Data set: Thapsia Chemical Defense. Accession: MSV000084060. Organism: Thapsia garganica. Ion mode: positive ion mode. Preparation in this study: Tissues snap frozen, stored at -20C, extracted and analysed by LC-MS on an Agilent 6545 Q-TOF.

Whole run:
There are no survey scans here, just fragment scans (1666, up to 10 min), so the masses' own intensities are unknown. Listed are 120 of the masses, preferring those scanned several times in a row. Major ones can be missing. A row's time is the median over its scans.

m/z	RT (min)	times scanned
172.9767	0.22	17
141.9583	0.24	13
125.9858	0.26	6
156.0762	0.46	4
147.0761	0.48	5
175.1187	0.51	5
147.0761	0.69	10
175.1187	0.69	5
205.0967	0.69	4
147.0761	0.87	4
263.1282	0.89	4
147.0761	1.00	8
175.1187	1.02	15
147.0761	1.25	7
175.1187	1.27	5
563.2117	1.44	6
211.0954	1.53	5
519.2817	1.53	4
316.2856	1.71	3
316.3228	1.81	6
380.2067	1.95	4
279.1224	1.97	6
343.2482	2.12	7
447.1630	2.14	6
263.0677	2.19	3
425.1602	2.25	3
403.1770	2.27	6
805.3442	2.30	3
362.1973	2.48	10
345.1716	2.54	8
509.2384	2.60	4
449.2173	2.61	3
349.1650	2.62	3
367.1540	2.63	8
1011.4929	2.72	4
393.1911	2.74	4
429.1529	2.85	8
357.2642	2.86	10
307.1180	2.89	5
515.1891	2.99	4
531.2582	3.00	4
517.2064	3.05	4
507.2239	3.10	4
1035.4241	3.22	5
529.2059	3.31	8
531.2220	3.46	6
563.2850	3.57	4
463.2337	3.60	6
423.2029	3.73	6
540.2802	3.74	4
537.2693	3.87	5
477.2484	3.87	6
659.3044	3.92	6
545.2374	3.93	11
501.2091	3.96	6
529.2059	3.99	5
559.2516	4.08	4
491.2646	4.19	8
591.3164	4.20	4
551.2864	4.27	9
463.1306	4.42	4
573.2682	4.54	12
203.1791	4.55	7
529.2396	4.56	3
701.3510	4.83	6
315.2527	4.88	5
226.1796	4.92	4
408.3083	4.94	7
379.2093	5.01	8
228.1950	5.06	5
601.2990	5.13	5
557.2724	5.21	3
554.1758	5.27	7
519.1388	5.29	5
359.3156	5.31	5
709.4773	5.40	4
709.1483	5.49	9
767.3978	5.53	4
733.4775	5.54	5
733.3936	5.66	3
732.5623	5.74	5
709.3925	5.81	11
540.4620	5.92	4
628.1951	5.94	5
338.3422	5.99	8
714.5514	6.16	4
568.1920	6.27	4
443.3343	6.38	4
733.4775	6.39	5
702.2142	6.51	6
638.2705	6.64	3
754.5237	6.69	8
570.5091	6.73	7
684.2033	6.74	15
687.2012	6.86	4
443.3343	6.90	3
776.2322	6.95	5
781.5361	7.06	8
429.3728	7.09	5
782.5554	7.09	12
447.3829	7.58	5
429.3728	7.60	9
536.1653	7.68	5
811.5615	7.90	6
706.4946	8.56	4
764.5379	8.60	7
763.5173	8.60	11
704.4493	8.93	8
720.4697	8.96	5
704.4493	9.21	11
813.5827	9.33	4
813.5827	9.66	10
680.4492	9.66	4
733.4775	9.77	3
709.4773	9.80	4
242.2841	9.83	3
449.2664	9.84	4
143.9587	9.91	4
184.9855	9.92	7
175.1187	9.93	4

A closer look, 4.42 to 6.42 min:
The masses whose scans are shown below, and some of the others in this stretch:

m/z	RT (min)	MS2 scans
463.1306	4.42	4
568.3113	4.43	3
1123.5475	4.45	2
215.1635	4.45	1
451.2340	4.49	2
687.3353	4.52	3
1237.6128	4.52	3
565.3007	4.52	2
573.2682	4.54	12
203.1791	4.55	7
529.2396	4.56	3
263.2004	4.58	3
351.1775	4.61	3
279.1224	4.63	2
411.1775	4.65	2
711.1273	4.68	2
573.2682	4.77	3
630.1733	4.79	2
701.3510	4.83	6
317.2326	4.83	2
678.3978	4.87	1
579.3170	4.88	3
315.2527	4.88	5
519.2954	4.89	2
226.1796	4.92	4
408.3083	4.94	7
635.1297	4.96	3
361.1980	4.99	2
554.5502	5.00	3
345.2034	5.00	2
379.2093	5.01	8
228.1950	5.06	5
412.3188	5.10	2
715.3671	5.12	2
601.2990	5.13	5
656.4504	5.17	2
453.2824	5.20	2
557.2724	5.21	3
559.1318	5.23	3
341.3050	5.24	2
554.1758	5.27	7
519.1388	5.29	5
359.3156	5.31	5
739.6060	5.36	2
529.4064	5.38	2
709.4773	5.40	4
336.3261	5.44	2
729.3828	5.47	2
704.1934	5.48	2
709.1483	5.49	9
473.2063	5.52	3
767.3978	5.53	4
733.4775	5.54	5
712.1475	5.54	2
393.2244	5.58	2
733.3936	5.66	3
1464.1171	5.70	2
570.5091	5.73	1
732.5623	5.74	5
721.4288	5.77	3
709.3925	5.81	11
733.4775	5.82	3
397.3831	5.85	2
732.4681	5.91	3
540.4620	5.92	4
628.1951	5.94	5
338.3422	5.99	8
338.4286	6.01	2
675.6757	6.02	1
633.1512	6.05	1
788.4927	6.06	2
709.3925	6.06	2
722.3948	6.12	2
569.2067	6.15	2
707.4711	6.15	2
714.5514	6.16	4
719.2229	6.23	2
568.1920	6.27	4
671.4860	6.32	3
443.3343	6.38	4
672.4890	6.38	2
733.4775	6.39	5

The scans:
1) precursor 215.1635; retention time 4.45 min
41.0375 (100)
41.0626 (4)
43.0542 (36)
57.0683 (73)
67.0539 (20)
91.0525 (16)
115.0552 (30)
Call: The ion is C12H23O3+. A better scan would help confirm this.
Annotated peaks: 41.0375: C3H5+; 43.0542: C3H7+; 67.0539: C5H7+

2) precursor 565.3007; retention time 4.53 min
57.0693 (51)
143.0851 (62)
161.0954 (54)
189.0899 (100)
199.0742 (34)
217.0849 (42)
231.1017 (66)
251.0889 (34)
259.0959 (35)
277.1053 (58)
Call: C30H45O10+; most likely C30H44O10 as [M+H]+. No structure assigned.
Chance of each structure for C30H44O10 [M+H]+: CC=C(C)C(=O)OC1C(C)=C2C(C1OC(=O)CCCCCCC)C(C)(OC(C)=O)CC(O)C1(O)C(C)C(=O)OC21: 0.19; other: 0.81
Annotated peaks: 57.0693: C4H9+; 143.0851: C11H11+; 161.0954: C11H13O+; 189.0899: C12H13O2+; 199.0742: C13H11O2+; 217.0849: C13H13O3+; 231.1017: C14H15O3+; 259.0959: C15H15O4+; 277.1053: C15H17O5+

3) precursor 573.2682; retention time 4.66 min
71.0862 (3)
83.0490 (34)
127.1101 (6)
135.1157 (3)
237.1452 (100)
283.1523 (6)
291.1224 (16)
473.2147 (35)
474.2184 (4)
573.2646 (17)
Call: [M+Na]+ of C29H42O10, probably Neohelmanthicin B, CC=C(C)C(=O)OC(c1cc(OC)c2c(c1)OCO2)C(C)OC(=O)C(C)(O)C(C)OC(=O)CCCCCCC.
Chance of each structure for C29H42O10 [M+Na]+: Neohelmanthicin B, CC=C(C)C(=O)OC(c1cc(OC)c2c(c1)OCO2)C(C)OC(=O)C(C)(O)C(C)OC(=O)CCCCCCC: 0.71; other: 0.29
Annotated peaks: 83.0490: C5H7O+ from *C(=O)C(C)=CC; 237.1452: C12H22NaO3+; 291.1224: C16H19O5+ from *C(C)C(OC(=O)C(C)=CC)c1cc(OC)c2c(c1)OCO2; 573.2646: C29H42NaO10+ precursor

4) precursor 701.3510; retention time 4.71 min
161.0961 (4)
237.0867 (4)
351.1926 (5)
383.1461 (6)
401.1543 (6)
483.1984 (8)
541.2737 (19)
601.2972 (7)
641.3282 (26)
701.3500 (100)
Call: [M+Na]+ of C36H54O12; a weak lead is CC=C(C)C(=O)OC1C(C)=C2C(C1OC(=O)CCCCC(C)CC)C(C)(OC(C)=O)CC(OC(=O)C(C)CC)C1(O)C2OC(=O)C1(C)O or something close to it. Likely class: Carboxylic acids and derivatives.
Chance of each structure for C36H54O12 [M+Na]+: CC=C(C)C(=O)OC1C(C)=C2C(C1OC(=O)CCCCC(C)CC)C(C)(OC(C)=O)CC(OC(=O)C(C)CC)C1(O)C2OC(=O)C1(C)O: 0.39; CC=C(C)C(=O)OC1C(C)=C2C(C1OC(=O)CCCCCCC)C(C)(OC(C)=O)CC(O)C1(OC(=O)CCCCC)C2OC(=O)C1(C)O: 0.04; other: 0.57
Annotated peaks: 161.0961: C11H13O+; 351.1926: C21H28NaO3+; 401.1543: C20H26NaO7+; 483.1984: C25H32NaO8+; 541.2737: C29H42NaO8+; 641.3282: C34H50NaO10+ (C2H4O2 lost); 701.3500: C36H54NaO12+ precursor

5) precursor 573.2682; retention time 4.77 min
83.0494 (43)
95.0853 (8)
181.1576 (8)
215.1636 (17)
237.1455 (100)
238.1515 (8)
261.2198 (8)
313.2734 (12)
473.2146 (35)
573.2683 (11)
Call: Tentatively Neohelmanthicin B, CC=C(C)C(=O)OC(c1cc(OC)c2c(c1)OCO2)C(C)OC(=O)C(C)(O)C(C)OC(=O)CCCCCCC (C29H42O10, [M+Na]+).
Chance of each structure for C29H42O10 [M+Na]+: Neohelmanthicin B, CC=C(C)C(=O)OC(c1cc(OC)c2c(c1)OCO2)C(C)OC(=O)C(C)(O)C(C)OC(=O)CCCCCCC: 0.68; other: 0.32
Annotated peaks: 83.0494: C5H7O+; 95.0853: C7H11+; 181.1576: C12H21O+; 215.1636: C12H23O3+; 237.1455: C12H22NaO3+; 313.2734: C19H37O3+; 573.2683: C29H42NaO10+ precursor

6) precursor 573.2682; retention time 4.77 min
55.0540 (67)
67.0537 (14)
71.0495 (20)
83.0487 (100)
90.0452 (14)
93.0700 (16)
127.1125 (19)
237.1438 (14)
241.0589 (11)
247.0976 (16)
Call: Tentative composition C31H41O10+.
Annotated peaks: 55.0540: C4H7+; 67.0537: C5H7+; 71.0495: C4H7O+; 83.0487: C5H7O+; 93.0700: C7H9+; 127.1125: C8H15O+

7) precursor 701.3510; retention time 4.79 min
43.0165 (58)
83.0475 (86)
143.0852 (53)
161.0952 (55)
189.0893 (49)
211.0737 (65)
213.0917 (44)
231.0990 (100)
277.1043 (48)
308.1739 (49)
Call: Tentative composition C36H54NaO12+. A better scan would help confirm this.
Annotated peaks: 83.0475: C3H8NaO+; 143.0852: C11H11+; 161.0952: C11H13O+; 189.0893: C10H14NaO2+; 211.0737: C12H12NaO2+; 213.0917: C14H13O2+; 231.0990: C12H16NaO3+; 277.1043: C13H18NaO5+; 308.1739: C19H25NaO2+•

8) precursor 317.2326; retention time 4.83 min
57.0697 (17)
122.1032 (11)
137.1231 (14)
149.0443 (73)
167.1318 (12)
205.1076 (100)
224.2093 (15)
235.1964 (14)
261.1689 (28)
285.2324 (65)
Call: Neutral losses: C4H8 to 261.1689. Small ions: 57.0697 C4H9+.

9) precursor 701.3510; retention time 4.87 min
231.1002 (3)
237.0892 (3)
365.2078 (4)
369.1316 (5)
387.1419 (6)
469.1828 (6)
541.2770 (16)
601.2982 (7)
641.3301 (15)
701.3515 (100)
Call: C36H54NaO12+; most likely C36H54O12 as [M+Na]+. No structure assigned.
Chance of each structure for C36H54O12 [M+Na]+: CC=C(C)C(=O)OC1C(C)=C2C(C1OC(=O)CCCCCCCCC)C(C)(OC(C)=O)CC(OC(=O)CCC)C1(O)C2OC(=O)C1(C)O (in silico): 0.11; CC=C(C)C(=O)OC1C(C)=C2C(C1OC(=O)CCCCCCC)C(C)(OC(=O)CCC)CC(OC(=O)CCC)C1(O)C2OC(=O)C1(C)O: 0.09; CC=C(C)C(=O)OC1C(C)=C2C(C1OC(=O)CCCCC(C)CC)C(C)(OC(C)=O)CC(OC(=O)C(C)CC)C1(O)C2OC(=O)C1(C)O: 0.06; other: 0.74
Annotated peaks: 231.1002: C14H15O3+; 237.0892: C14H14NaO2+; 365.2078: C22H30NaO3+; 469.1828: C24H30NaO8+; 701.3515: C36H54NaO12+ precursor

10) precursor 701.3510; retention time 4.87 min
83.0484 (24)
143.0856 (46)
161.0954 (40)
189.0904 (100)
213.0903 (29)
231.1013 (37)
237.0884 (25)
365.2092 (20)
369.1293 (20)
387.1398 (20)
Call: Tentative composition C36H54NaO12+. A better scan would help confirm this.
Annotated peaks: 83.0484: C5H7O+; 143.0856: C11H11+; 161.0954: C11H13O+; 189.0904: C12H13O2+; 213.0903: C14H13O2+; 231.1013: C14H15O3+; 237.0884: C14H14NaO2+; 369.1293: C19H22NaO6+; 387.1398: C19H24NaO7+

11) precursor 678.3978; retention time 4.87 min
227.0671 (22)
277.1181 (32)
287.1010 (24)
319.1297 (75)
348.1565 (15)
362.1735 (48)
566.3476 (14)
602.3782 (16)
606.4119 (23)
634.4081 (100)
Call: Neutral losses: CO2 to 634.4081.

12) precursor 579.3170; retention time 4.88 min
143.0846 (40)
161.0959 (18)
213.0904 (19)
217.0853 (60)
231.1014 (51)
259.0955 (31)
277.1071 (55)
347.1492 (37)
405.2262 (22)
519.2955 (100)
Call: C31H47O10+; most likely C31H46O10 as [M+H]+. No structure assigned.
Annotated peaks: 143.0846: C11H11+; 161.0959: C11H13O+; 213.0904: C14H13O2+; 217.0853: C13H13O3+; 231.1014: C14H15O3+; 259.0955: C15H15O4+; 277.1071: C15H17O5+; 347.1492: C19H23O6+; 405.2262: C23H33O6+; 519.2955: C29H43O8+ (C2H4O2 lost)

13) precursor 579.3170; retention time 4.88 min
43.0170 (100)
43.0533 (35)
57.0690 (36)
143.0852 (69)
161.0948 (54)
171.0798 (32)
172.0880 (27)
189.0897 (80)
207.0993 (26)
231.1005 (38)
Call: C31H47O10+; most likely C31H46O10 as [M+H]+. No structure assigned.
Annotated peaks: 43.0170: C2H3O+; 43.0533: C3H7+; 57.0690: C4H9+; 143.0852: C11H11+; 161.0948: C11H13O+; 171.0798: C12H11O+; 172.0880: C12H12O+•; 189.0897: C12H13O2+; 231.1005: C14H15O3+

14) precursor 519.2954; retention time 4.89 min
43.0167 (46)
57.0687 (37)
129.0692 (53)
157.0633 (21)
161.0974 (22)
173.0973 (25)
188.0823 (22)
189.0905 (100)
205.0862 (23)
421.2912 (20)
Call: Tentative composition C29H43O8+. A better scan would help confirm this.
Annotated peaks: 129.0692: C10H9+; 188.0823: C12H12O2+•; 189.0905: C12H13O2+; 205.0862: C12H13O3+

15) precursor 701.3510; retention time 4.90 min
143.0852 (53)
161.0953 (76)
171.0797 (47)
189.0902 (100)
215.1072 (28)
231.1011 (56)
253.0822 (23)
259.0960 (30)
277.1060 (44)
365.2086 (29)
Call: Tentative composition C36H54NaO12+. A better scan would help confirm this.
Annotated peaks: 143.0852: C11H11+; 161.0953: C11H13O+; 171.0797: C12H11O+; 189.0902: C12H13O2+; 215.1072: C14H15O2+; 231.1011: C14H15O3+; 253.0822: C14H14NaO3+; 259.0960: C15H15O4+; 277.1060: C15H17O5+

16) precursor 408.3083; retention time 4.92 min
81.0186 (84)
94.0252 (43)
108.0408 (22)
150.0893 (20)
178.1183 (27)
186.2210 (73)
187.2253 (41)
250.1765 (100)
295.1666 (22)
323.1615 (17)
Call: Not annotated.

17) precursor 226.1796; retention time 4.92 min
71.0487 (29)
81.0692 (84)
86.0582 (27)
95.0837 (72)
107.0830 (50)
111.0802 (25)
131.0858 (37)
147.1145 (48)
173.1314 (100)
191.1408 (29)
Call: The ion is C13H24NO2+.
Annotated peaks: 71.0487: C4H7O+; 81.0692: C6H9+; 111.0802: C7H11O+; 131.0858: C10H11+; 173.1314: C13H17+ (2 H2O + NH3 lost)

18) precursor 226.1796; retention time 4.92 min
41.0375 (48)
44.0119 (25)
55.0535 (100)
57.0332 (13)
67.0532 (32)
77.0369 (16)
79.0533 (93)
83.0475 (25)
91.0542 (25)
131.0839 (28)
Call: The ion is C13H24NO2+. A better scan would help confirm this.
Annotated peaks: 55.0535: C4H7+; 57.0332: C3H5O+; 67.0532: C5H7+; 79.0533: C6H7+; 91.0542: C7H7+

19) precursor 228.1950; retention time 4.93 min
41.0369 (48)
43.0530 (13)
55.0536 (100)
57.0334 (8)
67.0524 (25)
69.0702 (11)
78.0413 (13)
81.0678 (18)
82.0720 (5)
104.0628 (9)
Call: The ion is C13H26NO2+. A better scan would help confirm this.

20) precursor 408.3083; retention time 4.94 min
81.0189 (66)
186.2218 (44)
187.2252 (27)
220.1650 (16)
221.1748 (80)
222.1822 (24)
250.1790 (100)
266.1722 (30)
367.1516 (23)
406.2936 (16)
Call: Formula candidates: C24H42NO4+, score 0.29.

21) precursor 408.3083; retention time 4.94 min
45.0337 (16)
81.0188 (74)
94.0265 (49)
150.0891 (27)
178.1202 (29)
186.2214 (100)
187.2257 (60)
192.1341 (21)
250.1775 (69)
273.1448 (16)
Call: Small ions: 45.0337 C2H5O+.

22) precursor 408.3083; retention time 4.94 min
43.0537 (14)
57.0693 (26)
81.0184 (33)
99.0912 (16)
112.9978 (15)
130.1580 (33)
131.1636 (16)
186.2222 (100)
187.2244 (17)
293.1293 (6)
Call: Small ions: 130.1580 C8H20N+, 99.0912 C5H11N2+, 57.0693 C4H9+, 43.0537 C3H7+. Formula candidates: C24H42NO4+, score 0.33.

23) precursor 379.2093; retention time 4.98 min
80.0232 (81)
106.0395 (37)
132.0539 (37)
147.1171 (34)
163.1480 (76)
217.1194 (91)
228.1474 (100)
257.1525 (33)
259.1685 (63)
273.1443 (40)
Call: C19H32NaO6+; most likely C19H32O6 as [M+Na]+. No structure assigned. A better scan would help confirm this.
Annotated peaks: 147.1171: C11H15+; 163.1480: C12H19+; 217.1194: C12H18NaO2+; 228.1474: C14H21NaO+•; 257.1525: C17H21O2+; 259.1685: C17H23O2+; 273.1443: C15H22NaO3+

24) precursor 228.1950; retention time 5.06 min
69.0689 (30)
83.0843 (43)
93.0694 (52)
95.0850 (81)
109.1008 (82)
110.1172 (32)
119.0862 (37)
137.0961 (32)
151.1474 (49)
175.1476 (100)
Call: Formula candidates: C13H26NO2+, score 0.80. Top candidate: [M+H]+ of C13H25NO2. Assuming C13H26NO2+: assigned ions: 175.1476 C13H19+, 151.1474 C11H19+, 119.0862 C9H11+, 109.1008 C8H13+, 95.0850 C7H11+, 93.0694 C7H9+, 69.0689 C5H9+.

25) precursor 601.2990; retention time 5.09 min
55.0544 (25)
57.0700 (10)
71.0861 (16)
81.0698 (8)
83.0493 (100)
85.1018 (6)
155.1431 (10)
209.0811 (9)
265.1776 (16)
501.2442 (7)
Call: C31H46NaO10+; most likely C31H46O10 as [M+Na]+. No structure assigned.
Chance of each structure for C31H46O10 [M+Na]+: CC=C(C)C(=O)OC(c1cc(OC)c2c(c1)OCO2)C(C)OC(=O)C(C)(O)C(C)OC(=O)CCCCCCCCC (in silico): 0.22; other: 0.78
Annotated peaks: 55.0544: C4H7+; 57.0700: C4H9+; 71.0861: C5H11+; 81.0698: C6H9+; 83.0493: C5H7O+; 85.1018: C6H13+; 155.1431: C10H19O+; 209.0811: C11H13O4+; 265.1776: C14H26NaO3+; 501.2442: C26H38NaO8+

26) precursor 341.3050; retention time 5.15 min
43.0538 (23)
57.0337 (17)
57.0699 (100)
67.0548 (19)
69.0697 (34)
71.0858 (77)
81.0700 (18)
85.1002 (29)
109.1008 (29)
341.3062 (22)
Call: The ion is C21H41O3+.
Annotated peaks: 43.0538: C3H7+; 57.0337: C3H5O+; 57.0699: C4H9+; 67.0548: C5H7+; 69.0697: C5H9+; 71.0858: C5H11+; 81.0700: C6H9+; 85.1002: C6H13+; 109.1008: C8H13+; 341.3062: C21H41O3+ precursor

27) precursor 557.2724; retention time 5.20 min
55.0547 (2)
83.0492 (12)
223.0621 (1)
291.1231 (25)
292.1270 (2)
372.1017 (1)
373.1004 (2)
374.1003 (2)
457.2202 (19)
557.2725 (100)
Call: C29H42NaO9+; most likely C29H42O9 as [M+Na]+. No structure assigned.
Annotated peaks: 55.0547: C4H7+; 83.0492: C5H7O+; 291.1231: C16H19O5+; 557.2725: C29H42NaO9+ precursor

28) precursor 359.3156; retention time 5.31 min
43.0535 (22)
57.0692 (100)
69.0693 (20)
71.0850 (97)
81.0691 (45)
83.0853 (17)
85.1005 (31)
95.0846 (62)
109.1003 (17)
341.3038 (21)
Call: C21H42O4, seen as [M+H]+: MG 18:0. Branching and the place of the chain on the backbone are not determined.
Annotated peaks: 57.0692: C4H9+; 69.0693: C5H9+; 71.0850: C5H11+; 81.0691: C6H9+; 83.0853: C6H11+; 85.1005: C6H13+; 95.0846: C7H11+; 109.1003: C8H13+; 341.3038: C21H41O3+ (H2O lost)

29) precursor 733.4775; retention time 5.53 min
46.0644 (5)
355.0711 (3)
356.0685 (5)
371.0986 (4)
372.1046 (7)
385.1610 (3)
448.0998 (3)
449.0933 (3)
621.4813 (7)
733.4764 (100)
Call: Small ions: 46.0644 C2H8N+.

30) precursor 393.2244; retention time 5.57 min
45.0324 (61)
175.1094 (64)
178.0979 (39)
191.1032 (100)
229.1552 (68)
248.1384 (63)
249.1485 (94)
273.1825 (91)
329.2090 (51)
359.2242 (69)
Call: Tentative composition C20H34NaO6+. A better scan would help confirm this.
Annotated peaks: 175.1094: C10H16NaO+; 178.0979: C11H14O2+•; 191.1032: C10H16NaO2+; 229.1552: C14H22NaO+; 249.1485: C15H21O3+; 273.1825: C16H26NaO2+; 329.2090: C19H30NaO3+ (CH2O2 + H2O lost)

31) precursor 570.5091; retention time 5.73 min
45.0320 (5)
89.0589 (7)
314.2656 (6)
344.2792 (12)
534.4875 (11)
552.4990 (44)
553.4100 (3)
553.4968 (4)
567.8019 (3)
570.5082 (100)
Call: The ion is C34H68NO5+.
Annotated peaks: 344.2792: C19H38NO4+; 534.4875: C34H64NO3+ (2 H2O lost); 552.4990: C34H66NO4+ (H2O lost); 570.5082: C34H68NO5+ precursor

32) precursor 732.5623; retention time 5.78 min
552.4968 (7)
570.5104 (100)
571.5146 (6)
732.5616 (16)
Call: Lipid HexCer 34:1;O4 (C40H77NO10, [M+H]+); chains and positions are not fixed.
Annotated peaks: 552.4968: C34H66NO4+; 570.5104: C34H68NO5+; 732.5616: C40H78NO10+ precursor

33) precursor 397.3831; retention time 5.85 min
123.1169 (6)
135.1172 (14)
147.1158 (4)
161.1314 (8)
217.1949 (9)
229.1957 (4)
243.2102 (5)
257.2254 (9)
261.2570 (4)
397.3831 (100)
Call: The ion is C29H49+.
Annotated peaks: 123.1169: C9H15+; 135.1172: C10H15+; 147.1158: C11H15+; 161.1314: C12H17+; 217.1949: C16H25+; 229.1957: C17H25+; 243.2102: C18H27+; 257.2254: C19H29+; 261.2570: C19H33+; 397.3831: C29H49+ precursor

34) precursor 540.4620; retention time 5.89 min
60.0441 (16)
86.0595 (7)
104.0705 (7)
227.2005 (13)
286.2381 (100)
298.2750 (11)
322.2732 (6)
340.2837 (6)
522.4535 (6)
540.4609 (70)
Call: Tentative composition C32H62NO5+.
Annotated peaks: 60.0441: C2H6NO+; 86.0595: C4H8NO+; 104.0705: C4H10NO2+; 227.2005: C14H27O2+; 286.2381: C16H32NO3+; 298.2750: C18H36NO2+; 322.2732: C20H36NO2+; 340.2837: C20H38NO3+; 522.4535: C32H60NO4+ (H2O lost); 540.4609: C32H62NO5+ precursor

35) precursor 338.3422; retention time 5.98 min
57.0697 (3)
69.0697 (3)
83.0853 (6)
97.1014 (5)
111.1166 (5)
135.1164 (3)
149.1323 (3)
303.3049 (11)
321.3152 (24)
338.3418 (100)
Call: FA 22:1 amide, C22H43NO, [M+H]+ (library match). The chain is known only by its carbons and double bonds.
Annotated peaks: 83.0853: C6H11+; 97.1014: C7H13+; 111.1166: C8H15+; 135.1164: C10H15+; 149.1323: C11H17+; 303.3049: C22H39+ (H2O + NH3 lost); 321.3152: C22H41O+ (NH3 lost); 338.3418: C22H44NO+ precursor

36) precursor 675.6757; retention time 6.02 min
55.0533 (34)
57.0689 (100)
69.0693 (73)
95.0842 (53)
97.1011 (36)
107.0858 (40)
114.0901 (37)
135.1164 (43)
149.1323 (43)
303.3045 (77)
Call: Elutes with scan 35, and the two masses fit one molecule, C22H43NO, as [M+H]+ there and [2M+H]+ here. Tentatively the lipid FA 22:1 amide (C22H43NO, [2M+H]+). This ion alone may not settle the call.
Annotated peaks: 55.0533: C4H7+; 57.0689: C4H9+; 69.0693: C5H9+; 97.1011: C7H13+; 107.0858: C8H11+; 135.1164: C10H15+; 149.1323: C11H17+; 303.3045: C22H39+

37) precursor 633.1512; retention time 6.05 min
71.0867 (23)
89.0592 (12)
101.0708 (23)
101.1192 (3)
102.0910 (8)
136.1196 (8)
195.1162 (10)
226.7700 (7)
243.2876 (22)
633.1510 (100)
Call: Small ions: 101.0708 C4H9N2O+, 89.0592 C4H9O2+.

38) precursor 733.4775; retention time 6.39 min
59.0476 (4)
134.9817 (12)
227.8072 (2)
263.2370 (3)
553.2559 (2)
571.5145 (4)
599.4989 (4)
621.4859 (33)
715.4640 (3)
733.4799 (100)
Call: C40H71NaO8P+; most likely C40H71O8P as [M+Na]+. No structure assigned.

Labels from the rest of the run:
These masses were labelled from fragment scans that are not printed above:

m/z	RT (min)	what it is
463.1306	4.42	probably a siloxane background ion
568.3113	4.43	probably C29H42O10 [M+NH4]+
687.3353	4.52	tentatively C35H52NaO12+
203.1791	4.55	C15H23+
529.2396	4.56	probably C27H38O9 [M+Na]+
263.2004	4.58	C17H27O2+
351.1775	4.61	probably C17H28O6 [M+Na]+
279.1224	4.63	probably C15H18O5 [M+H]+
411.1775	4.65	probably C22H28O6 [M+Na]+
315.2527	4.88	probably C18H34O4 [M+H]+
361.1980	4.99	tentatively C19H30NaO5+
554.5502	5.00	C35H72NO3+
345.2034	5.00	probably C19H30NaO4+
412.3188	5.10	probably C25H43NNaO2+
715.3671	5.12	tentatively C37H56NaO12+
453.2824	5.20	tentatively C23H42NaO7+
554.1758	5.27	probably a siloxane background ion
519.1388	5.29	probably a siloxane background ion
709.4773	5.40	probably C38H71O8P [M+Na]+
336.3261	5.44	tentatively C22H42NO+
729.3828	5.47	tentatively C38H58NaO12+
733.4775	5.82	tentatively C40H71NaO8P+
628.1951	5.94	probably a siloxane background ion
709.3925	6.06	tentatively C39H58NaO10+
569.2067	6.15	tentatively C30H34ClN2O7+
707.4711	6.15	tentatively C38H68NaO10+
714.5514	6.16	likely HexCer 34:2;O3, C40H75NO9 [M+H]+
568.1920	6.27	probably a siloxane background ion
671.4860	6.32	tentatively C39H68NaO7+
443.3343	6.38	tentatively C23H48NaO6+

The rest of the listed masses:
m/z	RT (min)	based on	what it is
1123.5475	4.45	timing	probably [2M+Na]+ of the molecule that gives 568.3113 (C29H42O10)
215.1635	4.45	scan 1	probably C12H23O3+
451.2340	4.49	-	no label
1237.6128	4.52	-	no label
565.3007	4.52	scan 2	probably C30H44O10 [M+H]+
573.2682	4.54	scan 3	likely Neohelmanthicin B, C29H42O10 [M+Na]+
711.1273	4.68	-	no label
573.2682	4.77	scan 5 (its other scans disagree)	tentatively Neohelmanthicin B, C29H42O10 [M+Na]+
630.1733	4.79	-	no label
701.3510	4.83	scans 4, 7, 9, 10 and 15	tentatively CC=C(C)C(=O)OC1C(C)=C2C(C1OC(=O)CCCCC(C)CC)C(C)(OC(C)=O)CC(OC(=O)C(C)CC)C1(O)C2OC(=O)C1(C)O or an isomer, C36H54O12 [M+Na]+
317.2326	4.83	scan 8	no label
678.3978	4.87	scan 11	no label
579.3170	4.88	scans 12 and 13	probably C31H46O10 [M+H]+
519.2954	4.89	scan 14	tentatively C29H43O8+
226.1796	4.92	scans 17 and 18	C13H24NO2+
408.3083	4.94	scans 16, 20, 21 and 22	no label
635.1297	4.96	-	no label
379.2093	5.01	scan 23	probably C19H32O6 [M+Na]+
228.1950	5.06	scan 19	probably C13H26NO2+
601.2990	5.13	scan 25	probably C31H46O10 [M+Na]+
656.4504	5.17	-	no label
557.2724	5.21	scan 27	probably C29H42O9 [M+Na]+
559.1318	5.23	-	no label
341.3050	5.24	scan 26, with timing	probably [M+H-H2O]+ of the molecule that gives 359.3156 (putatively MG 18:0)
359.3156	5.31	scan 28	putatively MG 18:0, C21H42O4 [M+H]+
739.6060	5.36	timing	probably [2M+Na]+ of the molecule that gives 359.3156 (putatively MG 18:0)
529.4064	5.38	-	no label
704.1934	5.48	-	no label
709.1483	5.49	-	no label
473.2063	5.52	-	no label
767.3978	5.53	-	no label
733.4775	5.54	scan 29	no label
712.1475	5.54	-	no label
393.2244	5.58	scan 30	tentatively C20H34NaO6+
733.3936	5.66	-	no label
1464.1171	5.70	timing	probably [2M+H]+ of the molecule that gives 732.5623 (HexCer 34:1;O4)
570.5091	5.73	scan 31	C34H68NO5+
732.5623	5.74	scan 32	HexCer 34:1;O4, C40H77NO10 [M+H]+
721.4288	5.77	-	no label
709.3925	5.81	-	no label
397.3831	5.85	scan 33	C29H49+
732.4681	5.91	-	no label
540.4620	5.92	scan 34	tentatively C32H62NO5+
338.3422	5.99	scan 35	putatively FA 22:1 amide, C22H43NO [M+H]+, usually a lab contaminant
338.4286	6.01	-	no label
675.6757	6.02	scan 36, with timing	probably [2M+H]+ of the molecule that gives 338.3422 (putatively FA 22:1 amide), usually a lab contaminant
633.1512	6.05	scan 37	no label
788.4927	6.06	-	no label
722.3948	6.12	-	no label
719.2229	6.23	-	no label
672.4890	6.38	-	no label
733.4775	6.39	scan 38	probably C40H71O8P [M+Na]+

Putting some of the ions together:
- At 4.43 min, 2 masses probably come from one molecule, C29H42O10: 568.3113 [M+NH4]+ and 1123.5475 [2M+Na]+.
- At 5.31 min, 3 masses probably come from one molecule, putatively MG 18:0 (C21H42O4): 359.3156 [M+H]+, 341.3050 [M+H-H2O]+ and 739.6060 [2M+Na]+.
- At 5.74 min, 2 masses probably come from one molecule, HexCer 34:1;O4 (C40H77NO10): 732.5623 [M+H]+ and 1464.1171 [2M+H]+.
- At 5.99 min, 2 masses probably come from one molecule, putatively FA 22:1 amide (C22H43NO), usually a lab contaminant: 338.3422 [M+H]+ and 675.6757 [2M+H]+.